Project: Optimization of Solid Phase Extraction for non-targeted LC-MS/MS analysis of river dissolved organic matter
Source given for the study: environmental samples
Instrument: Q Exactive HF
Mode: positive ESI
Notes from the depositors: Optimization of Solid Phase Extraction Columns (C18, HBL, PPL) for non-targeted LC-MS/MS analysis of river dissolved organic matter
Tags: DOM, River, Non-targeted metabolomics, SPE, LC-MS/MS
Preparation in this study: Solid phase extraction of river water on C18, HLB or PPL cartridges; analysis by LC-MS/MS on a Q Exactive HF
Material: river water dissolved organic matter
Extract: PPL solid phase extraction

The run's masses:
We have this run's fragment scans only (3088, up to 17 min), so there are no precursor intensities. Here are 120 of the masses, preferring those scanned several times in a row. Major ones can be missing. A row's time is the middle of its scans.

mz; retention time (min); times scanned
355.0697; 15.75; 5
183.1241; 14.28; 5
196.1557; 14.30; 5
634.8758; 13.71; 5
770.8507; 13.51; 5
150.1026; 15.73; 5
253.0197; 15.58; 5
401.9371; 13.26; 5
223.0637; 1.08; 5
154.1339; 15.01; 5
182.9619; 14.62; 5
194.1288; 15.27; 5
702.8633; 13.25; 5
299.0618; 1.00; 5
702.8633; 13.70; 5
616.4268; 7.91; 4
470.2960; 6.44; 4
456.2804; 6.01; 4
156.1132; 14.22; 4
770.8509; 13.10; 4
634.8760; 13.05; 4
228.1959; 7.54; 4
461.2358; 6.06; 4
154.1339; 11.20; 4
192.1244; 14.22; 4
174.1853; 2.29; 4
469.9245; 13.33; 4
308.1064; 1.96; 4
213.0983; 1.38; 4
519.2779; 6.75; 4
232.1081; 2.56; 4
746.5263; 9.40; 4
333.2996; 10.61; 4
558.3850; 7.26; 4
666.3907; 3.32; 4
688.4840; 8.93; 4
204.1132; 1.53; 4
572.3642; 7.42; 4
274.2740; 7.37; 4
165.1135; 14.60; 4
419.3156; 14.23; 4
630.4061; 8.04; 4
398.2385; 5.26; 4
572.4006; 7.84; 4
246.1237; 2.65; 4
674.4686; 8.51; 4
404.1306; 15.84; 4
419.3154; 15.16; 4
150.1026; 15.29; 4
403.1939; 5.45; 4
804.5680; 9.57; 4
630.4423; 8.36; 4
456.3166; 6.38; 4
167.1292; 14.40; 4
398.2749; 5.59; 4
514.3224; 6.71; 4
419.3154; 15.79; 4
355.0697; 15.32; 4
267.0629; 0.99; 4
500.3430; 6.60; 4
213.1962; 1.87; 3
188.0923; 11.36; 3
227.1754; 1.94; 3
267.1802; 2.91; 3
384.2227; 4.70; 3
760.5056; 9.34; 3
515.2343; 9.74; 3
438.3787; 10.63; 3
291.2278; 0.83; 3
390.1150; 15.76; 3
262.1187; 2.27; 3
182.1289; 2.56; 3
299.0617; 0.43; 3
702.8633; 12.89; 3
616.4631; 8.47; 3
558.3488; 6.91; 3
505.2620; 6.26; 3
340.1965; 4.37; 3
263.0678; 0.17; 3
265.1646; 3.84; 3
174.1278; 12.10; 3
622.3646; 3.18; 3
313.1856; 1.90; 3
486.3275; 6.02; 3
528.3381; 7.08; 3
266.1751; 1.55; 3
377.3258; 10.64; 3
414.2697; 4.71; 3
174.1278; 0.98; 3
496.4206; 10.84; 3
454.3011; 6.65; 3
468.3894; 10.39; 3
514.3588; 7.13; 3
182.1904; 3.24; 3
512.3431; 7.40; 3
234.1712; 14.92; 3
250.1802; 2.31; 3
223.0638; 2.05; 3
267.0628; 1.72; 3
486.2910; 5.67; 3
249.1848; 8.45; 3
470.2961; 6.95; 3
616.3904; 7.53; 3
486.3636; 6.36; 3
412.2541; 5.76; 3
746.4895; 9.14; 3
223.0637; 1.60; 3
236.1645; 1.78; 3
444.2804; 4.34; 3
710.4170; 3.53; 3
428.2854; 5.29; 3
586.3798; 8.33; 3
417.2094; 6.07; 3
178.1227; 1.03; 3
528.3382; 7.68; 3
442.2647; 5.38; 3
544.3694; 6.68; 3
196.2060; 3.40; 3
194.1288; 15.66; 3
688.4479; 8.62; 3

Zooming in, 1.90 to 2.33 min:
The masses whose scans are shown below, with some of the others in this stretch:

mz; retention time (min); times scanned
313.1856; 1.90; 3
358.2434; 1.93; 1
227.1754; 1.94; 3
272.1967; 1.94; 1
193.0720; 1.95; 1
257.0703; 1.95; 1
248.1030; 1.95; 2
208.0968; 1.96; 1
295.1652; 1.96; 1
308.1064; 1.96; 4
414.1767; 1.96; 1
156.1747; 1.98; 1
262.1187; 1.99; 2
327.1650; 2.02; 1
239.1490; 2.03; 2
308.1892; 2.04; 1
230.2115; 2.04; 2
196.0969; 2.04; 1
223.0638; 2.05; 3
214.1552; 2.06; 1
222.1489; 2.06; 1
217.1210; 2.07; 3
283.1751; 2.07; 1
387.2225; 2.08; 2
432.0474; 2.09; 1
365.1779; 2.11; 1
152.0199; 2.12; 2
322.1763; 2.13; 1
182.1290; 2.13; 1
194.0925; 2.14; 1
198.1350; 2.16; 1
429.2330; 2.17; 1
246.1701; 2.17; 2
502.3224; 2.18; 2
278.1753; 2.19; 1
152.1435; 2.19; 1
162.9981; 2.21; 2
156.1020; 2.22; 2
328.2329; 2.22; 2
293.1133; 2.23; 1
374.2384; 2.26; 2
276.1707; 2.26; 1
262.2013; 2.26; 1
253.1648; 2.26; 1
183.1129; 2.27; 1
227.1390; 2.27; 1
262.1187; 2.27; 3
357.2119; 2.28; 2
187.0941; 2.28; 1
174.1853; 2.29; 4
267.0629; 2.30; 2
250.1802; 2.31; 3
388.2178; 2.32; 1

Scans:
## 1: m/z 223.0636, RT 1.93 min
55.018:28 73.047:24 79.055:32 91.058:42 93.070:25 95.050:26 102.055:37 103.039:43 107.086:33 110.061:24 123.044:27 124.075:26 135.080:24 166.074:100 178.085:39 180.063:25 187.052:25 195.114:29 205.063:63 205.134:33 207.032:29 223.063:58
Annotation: Fragments with one fitting formula: 110.061 C6H8NO+, 107.086 C8H11+, 103.039 C4H7O3+, 95.050 C6H7O+, 93.070 C7H9+, 79.055 C6H7+. No confident formula. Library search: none.

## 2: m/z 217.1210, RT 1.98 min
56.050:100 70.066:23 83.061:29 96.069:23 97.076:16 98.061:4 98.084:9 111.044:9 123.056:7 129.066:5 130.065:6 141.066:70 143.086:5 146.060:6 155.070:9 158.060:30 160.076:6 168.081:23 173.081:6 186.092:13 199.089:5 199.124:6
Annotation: Fragments with one fitting formula: 111.044 C6H7O2+, 97.076 C5H9N2+, 83.061 C4H7N2+. No confident formula. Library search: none.

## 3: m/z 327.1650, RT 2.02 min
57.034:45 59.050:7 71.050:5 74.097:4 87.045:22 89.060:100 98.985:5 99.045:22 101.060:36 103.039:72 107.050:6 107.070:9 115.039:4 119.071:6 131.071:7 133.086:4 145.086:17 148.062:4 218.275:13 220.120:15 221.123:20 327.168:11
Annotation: Likely formula C13H26O9 ([M+H]+, ion C13H27O9+).
Annotated peaks:
327.168 = C13H27O9+ precursor
145.086 = C7H13O3+
133.086 = C6H13O3+
131.071 = C6H11O3+
119.071 = C5H11O3+
107.070 = C4H11O3+
107.050 = C7H7O+
103.039 = C4H7O3+
101.060 = C5H9O2+
99.045 = C5H7O2+
89.060 = C4H9O2+
87.045 = C4H7O2+
71.050 = C4H7O+
59.050 = C3H7O+
57.034 = C3H5O+

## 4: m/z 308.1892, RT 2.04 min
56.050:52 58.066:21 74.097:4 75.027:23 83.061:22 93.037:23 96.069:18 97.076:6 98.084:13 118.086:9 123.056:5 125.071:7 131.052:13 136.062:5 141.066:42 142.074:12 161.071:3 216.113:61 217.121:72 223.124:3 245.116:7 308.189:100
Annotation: Fragments with one fitting formula: 136.062 C5H6N5+, 118.086 C5H12NO2+, 97.076 C5H9N2+, 83.061 C4H7N2+, 74.097 C4H12N+. No confident formula. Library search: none.

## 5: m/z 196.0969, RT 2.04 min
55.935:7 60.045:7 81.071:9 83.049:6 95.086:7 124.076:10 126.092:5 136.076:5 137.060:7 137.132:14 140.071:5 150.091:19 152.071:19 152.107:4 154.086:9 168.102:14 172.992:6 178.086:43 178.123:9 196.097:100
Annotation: The ion is C10H14NO3+.
Annotated peaks:
196.097 = C10H14NO3+ precursor
178.086 = C10H12NO2+ (H2O lost)
168.102 = C9H14NO2+ (CO lost)
154.086 = C8H12NO2+ (C2H2O lost)
152.107 = C9H14NO+ (CO2 lost)
152.071 = C8H10NO2+ (C2H4O lost)
150.091 = C9H12NO+ (CH2O2 lost)
140.071 = C7H10NO2+ (C3H4O lost)
137.060 = C8H9O2+ (C2H5NO lost)
136.076 = C8H10NO+ (C2H4O2 lost)
126.092 = C7H12NO+ (C3H2O2 lost)
124.076 = C7H10NO+ (C3H4O2 lost)
95.086 = C7H11+
83.049 = C5H7O+
81.071 = C6H9+
60.045 = C2H6NO+

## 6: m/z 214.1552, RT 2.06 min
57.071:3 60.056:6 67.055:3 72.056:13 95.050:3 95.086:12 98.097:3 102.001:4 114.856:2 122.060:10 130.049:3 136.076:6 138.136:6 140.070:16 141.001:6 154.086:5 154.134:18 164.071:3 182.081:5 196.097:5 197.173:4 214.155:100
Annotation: The ion is C10H20N3O2+. This ion alone may not settle the call.
Annotated peaks:
214.155 = C10H20N3O2+ precursor
154.134 = C8H16N3+ (C2H4O2 lost)
154.086 = C8H12NO2+ (C2H8N2 lost)
140.070 = C7H10NO2+ (C3H10N2 lost)
136.076 = C8H10NO+
122.060 = C7H8NO+
98.097 = C6H12N+
95.086 = C7H11+
95.050 = C6H7O+
67.055 = C5H7+
57.071 = C4H9+

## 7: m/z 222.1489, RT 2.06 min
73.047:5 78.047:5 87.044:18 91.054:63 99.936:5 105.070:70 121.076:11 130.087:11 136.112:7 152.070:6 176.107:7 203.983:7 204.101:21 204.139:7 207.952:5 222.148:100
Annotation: The ion is C13H20NO2+.
Annotated peaks:
222.148 = C13H20NO2+ precursor
204.139 = C13H18NO+ (H2O lost)
176.107 = C11H14NO+ (C2H6O lost)
152.070 = C8H10NO2+ (C5H10 lost)
136.112 = C9H14N+ (C4H6O2 lost)
130.087 = C6H12NO2+ (C7H8 lost)
105.070 = C8H9+
91.054 = C7H7+
87.044 = C4H7O2+

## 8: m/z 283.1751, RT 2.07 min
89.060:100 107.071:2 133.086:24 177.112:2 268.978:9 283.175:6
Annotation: The ion is C12H27O7+. Class: Organooxygen compounds.
Annotated peaks:
283.175 = C12H27O7+ precursor
133.086 = C6H13O3+
89.060 = C4H9O2+

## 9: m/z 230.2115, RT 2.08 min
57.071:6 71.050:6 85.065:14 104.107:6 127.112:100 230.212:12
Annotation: The ion is C13H28NO2+.
Annotated peaks:
230.212 = C13H28NO2+ precursor
127.112 = C8H15O+
104.107 = C5H14NO+
85.065 = C5H9O+
71.050 = C4H7O+
57.071 = C4H9+

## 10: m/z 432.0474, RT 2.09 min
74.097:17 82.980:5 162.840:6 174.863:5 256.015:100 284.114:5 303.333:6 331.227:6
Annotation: Best ion formula, uncertain: C15H16Cl2N5O6+.
Annotated peaks:
284.114 = C14H14N5O2+
256.015 = C9H8Cl2N5+
74.097 = C4H12N+

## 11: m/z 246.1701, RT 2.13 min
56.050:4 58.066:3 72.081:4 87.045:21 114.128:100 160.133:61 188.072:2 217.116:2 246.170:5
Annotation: The ion is C12H24NO4+. Class: Carboxylic acids and derivatives.
Annotated peaks:
246.170 = C12H24NO4+ precursor
160.133 = C8H18NO2+ (C4H6O2 lost)
114.128 = C7H16N+
87.045 = C4H7O2+

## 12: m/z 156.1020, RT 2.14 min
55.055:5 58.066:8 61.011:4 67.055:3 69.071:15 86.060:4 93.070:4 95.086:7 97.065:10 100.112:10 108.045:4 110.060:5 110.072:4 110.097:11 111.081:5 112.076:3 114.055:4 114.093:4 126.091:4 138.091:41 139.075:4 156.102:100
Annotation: Likely formula C8H13NO2 ([M+H]+, ion C8H14NO2+).
Annotated peaks:
156.102 = C8H14NO2+ precursor
139.075 = C8H11O2+ (NH3 lost)
138.091 = C8H12NO+ (H2O lost)
126.091 = C7H12NO+ (CH2O lost)
114.055 = C5H8NO2+ (C3H6 lost)
112.076 = C6H10NO+ (C2H4O lost)
111.081 = C7H11O+ (CH3NO lost)
110.097 = C7H12N+ (CH2O2 lost)
110.060 = C6H8NO+ (C2H6O lost)
108.045 = C6H6NO+
100.112 = C6H14N+ (C2O2 lost)
97.065 = C6H9O+ (C2H5NO lost)
95.086 = C7H11+ (CH3NO2 lost)
93.070 = C7H9+ (CH5NO2 lost)
86.060 = C4H8NO+ (C4H6O lost)
69.071 = C5H9+ (C3H5NO2 lost)
67.055 = C5H7+ (C3H7NO2 lost)
58.066 = C3H8N+ (C5H6O2 lost)
55.055 = C4H7+

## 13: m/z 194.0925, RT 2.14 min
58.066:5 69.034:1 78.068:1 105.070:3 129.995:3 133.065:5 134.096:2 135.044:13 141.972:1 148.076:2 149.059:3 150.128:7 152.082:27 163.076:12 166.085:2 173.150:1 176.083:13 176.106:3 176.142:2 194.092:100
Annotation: The ion is C9H12N3O2+.
Annotated peaks:
194.092 = C9H12N3O2+ precursor
176.083 = C9H10N3O+ (H2O lost)
152.082 = C7H10N3O+ (C2H2O lost)
149.059 = C7H7N3O+•
135.044 = C8H7O2+ (CH5N3 lost)
105.070 = C8H9+ (CH3N3O2 lost)
69.034 = C4H5O+
58.066 = C3H8N+
Possible structures for C9H11N3O2 [M+H]+ (probability):
CC(=O)Nc1cccc(NC(C)=O)n1 0.18
other 0.82

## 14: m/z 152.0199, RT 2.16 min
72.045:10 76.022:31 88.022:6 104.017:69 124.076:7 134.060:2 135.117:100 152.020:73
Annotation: Best ion formula, uncertain: C4H10NOS2+. This scan alone may not settle the call.

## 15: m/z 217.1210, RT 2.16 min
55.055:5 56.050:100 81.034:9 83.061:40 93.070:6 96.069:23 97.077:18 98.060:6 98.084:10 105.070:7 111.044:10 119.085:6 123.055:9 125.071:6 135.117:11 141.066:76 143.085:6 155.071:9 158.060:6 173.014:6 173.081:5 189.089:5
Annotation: Fragments with one fitting formula: 135.117 C10H15+, 111.044 C6H7O2+, 105.070 C8H9+, 93.070 C7H9+, 83.061 C4H7N2+, 81.034 C5H5O+. No confident formula. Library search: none.

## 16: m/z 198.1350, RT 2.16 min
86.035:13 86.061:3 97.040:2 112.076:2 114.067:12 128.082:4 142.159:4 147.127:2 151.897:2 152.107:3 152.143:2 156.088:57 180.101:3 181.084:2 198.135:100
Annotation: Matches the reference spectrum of Atrazine-2-hydroxy. Formula C8H15N5O, ion [M+H]+, structure CCNc1nc(=O)nc(NC(C)C)[nH]1.
Annotated peaks:
198.135 = C8H16N5O+ precursor
156.088 = C5H10N5O+ (C3H6 lost)
128.082 = C5H10N3O+ (C3H6N2 lost)
114.067 = C4H8N3O+ (C4H8N2 lost)
97.040 = C4H5N2O+

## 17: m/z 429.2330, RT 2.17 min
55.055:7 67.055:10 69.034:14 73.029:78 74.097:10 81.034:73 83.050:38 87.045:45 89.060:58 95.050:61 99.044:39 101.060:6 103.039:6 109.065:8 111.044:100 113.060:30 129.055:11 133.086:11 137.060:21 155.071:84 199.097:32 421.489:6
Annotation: Likely formula C18H36O11 ([M+H]+, ion C18H37O11+). Class: Organooxygen compounds.
Annotated peaks:
199.097 = C10H15O4+
155.071 = C8H11O3+
137.060 = C8H9O2+
133.086 = C6H13O3+
129.055 = C6H9O3+
113.060 = C6H9O2+
111.044 = C6H7O2+
109.065 = C7H9O+
103.039 = C4H7O3+
101.060 = C5H9O2+
99.044 = C5H7O2+
95.050 = C6H7O+
89.060 = C4H9O2+
87.045 = C4H7O2+
83.050 = C5H7O+
81.034 = C5H5O+
73.029 = C3H5O2+
69.034 = C4H5O+
67.055 = C5H7+
55.055 = C4H7+

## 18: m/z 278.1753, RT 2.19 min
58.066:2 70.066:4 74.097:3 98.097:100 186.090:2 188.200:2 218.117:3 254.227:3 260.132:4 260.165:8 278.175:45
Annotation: Likely formula C16H23NO3 ([M+H]+, ion C16H24NO3+).
Annotated peaks:
278.175 = C16H24NO3+ precursor
260.165 = C16H22NO2+ (H2O lost)
98.097 = C6H12N+

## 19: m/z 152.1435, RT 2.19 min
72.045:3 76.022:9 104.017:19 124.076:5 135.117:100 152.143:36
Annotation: The ion is C10H18N+.
Annotated peaks:
152.143 = C10H18N+ precursor
135.117 = C10H15+ (NH3 lost)

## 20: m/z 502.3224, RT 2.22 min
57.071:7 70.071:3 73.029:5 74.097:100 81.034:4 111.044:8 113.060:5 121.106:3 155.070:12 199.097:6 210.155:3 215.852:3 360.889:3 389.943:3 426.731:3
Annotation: Fragments with one fitting formula: 155.070 C8H11O3+, 113.060 C6H9O2+, 111.044 C6H7O2+. No confident formula. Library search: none.

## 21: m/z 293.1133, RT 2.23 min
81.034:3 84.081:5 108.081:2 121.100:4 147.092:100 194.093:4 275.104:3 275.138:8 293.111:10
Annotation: Best ion formula, uncertain: C14H17N2O5+.
Annotated peaks:
293.111 = C14H17N2O5+ precursor
147.092 = C9H11N2+
84.081 = C5H10N+

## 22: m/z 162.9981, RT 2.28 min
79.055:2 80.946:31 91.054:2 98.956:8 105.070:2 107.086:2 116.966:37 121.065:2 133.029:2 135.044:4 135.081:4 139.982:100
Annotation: Likely inorganic or metal-containing ion. This scan alone may not settle the call.

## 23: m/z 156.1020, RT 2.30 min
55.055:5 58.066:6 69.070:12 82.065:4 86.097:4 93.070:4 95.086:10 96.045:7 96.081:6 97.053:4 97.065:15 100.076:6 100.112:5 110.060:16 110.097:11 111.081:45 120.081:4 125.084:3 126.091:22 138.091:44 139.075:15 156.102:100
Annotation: The ion is C8H14NO2+.
Annotated peaks:
156.102 = C8H14NO2+ precursor
139.075 = C8H11O2+ (NH3 lost)
138.091 = C8H12NO+ (H2O lost)
126.091 = C7H12NO+ (CH2O lost)
120.081 = C8H10N+ (2 H2O lost)
111.081 = C7H11O+ (CH3NO lost)
110.097 = C7H12N+ (CH2O2 lost)
110.060 = C6H8NO+ (C2H6O lost)
100.112 = C6H14N+ (C2O2 lost)
100.076 = C5H10NO+ (C3H4O lost)
97.065 = C6H9O+ (C2H5NO lost)
96.081 = C6H10N+ (C2H4O2 lost)
96.045 = C5H6NO+ (C3H8O lost)
95.086 = C7H11+ (CH3NO2 lost)
93.070 = C7H9+ (CH5NO2 lost)
86.097 = C5H12N+ (C3H2O2 lost)
82.065 = C5H8N+ (C3H6O2 lost)
69.070 = C5H9+ (C3H5NO2 lost)
58.066 = C3H8N+ (C5H6O2 lost)
55.055 = C4H7+

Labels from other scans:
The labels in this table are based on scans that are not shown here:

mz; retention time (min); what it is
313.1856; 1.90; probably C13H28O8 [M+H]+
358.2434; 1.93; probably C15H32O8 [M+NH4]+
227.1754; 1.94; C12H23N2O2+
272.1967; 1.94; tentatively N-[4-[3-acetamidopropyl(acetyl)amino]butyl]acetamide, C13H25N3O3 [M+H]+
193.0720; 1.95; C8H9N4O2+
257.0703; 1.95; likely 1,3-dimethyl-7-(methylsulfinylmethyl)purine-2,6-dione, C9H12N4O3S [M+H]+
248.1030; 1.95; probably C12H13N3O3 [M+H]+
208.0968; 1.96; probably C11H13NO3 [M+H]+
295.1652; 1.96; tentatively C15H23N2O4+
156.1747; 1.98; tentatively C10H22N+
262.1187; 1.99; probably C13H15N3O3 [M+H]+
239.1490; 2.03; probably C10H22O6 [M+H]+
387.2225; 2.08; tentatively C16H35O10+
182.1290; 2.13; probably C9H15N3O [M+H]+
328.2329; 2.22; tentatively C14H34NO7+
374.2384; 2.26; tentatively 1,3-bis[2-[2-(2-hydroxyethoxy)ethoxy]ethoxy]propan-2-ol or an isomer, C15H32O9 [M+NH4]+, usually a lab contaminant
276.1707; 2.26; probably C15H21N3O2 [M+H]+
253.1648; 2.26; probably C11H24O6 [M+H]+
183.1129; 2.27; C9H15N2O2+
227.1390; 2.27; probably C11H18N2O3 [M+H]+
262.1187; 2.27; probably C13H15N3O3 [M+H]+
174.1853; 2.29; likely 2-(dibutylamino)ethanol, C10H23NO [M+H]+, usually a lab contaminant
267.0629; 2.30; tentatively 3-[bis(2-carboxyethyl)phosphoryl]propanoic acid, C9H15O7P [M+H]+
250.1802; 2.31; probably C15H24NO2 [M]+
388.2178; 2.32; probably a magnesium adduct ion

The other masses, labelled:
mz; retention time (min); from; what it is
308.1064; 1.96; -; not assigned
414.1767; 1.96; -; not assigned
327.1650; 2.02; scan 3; probably C13H26O9 [M+H]+
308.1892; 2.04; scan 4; not assigned
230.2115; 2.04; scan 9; C13H28NO2+
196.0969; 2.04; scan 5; C10H14NO3+
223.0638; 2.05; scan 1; not assigned
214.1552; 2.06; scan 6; probably C10H20N3O2+
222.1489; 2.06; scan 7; C13H20NO2+
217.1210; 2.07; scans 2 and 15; not assigned
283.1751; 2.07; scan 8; C12H27O7+
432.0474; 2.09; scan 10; tentatively C15H16Cl2N5O6+
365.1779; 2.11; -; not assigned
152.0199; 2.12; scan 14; tentatively C4H10NOS2+
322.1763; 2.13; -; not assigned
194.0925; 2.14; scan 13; C9H12N3O2+
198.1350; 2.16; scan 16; putatively Atrazine-2-hydroxy, C8H15N5O [M+H]+
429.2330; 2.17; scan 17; probably C18H36O11 [M+H]+
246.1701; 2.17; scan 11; C12H24NO4+
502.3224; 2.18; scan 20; not assigned
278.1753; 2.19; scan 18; probably C16H23NO3 [M+H]+
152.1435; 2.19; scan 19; C10H18N+
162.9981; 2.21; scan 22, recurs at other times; probably an inorganic or metal-containing ion (perhaps background, or a peak's tail)
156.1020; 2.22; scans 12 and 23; probably C8H13NO2 [M+H]+
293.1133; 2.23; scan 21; tentatively C14H17N2O5+
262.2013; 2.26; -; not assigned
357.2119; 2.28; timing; probably [M+H]+ of the molecule that gives 374.2384 (C15H32O9), usually a lab contaminant
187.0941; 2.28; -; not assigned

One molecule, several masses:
- At 2.26 min, 2 masses probably come from one molecule, tentatively 1,3-bis[2-[2-(2-hydroxyethoxy)ethoxy]ethoxy]propan-2-ol or an isomer (C15H32O9), usually a lab contaminant: 374.2384 [M+NH4]+ and 357.2119 [M+H]+.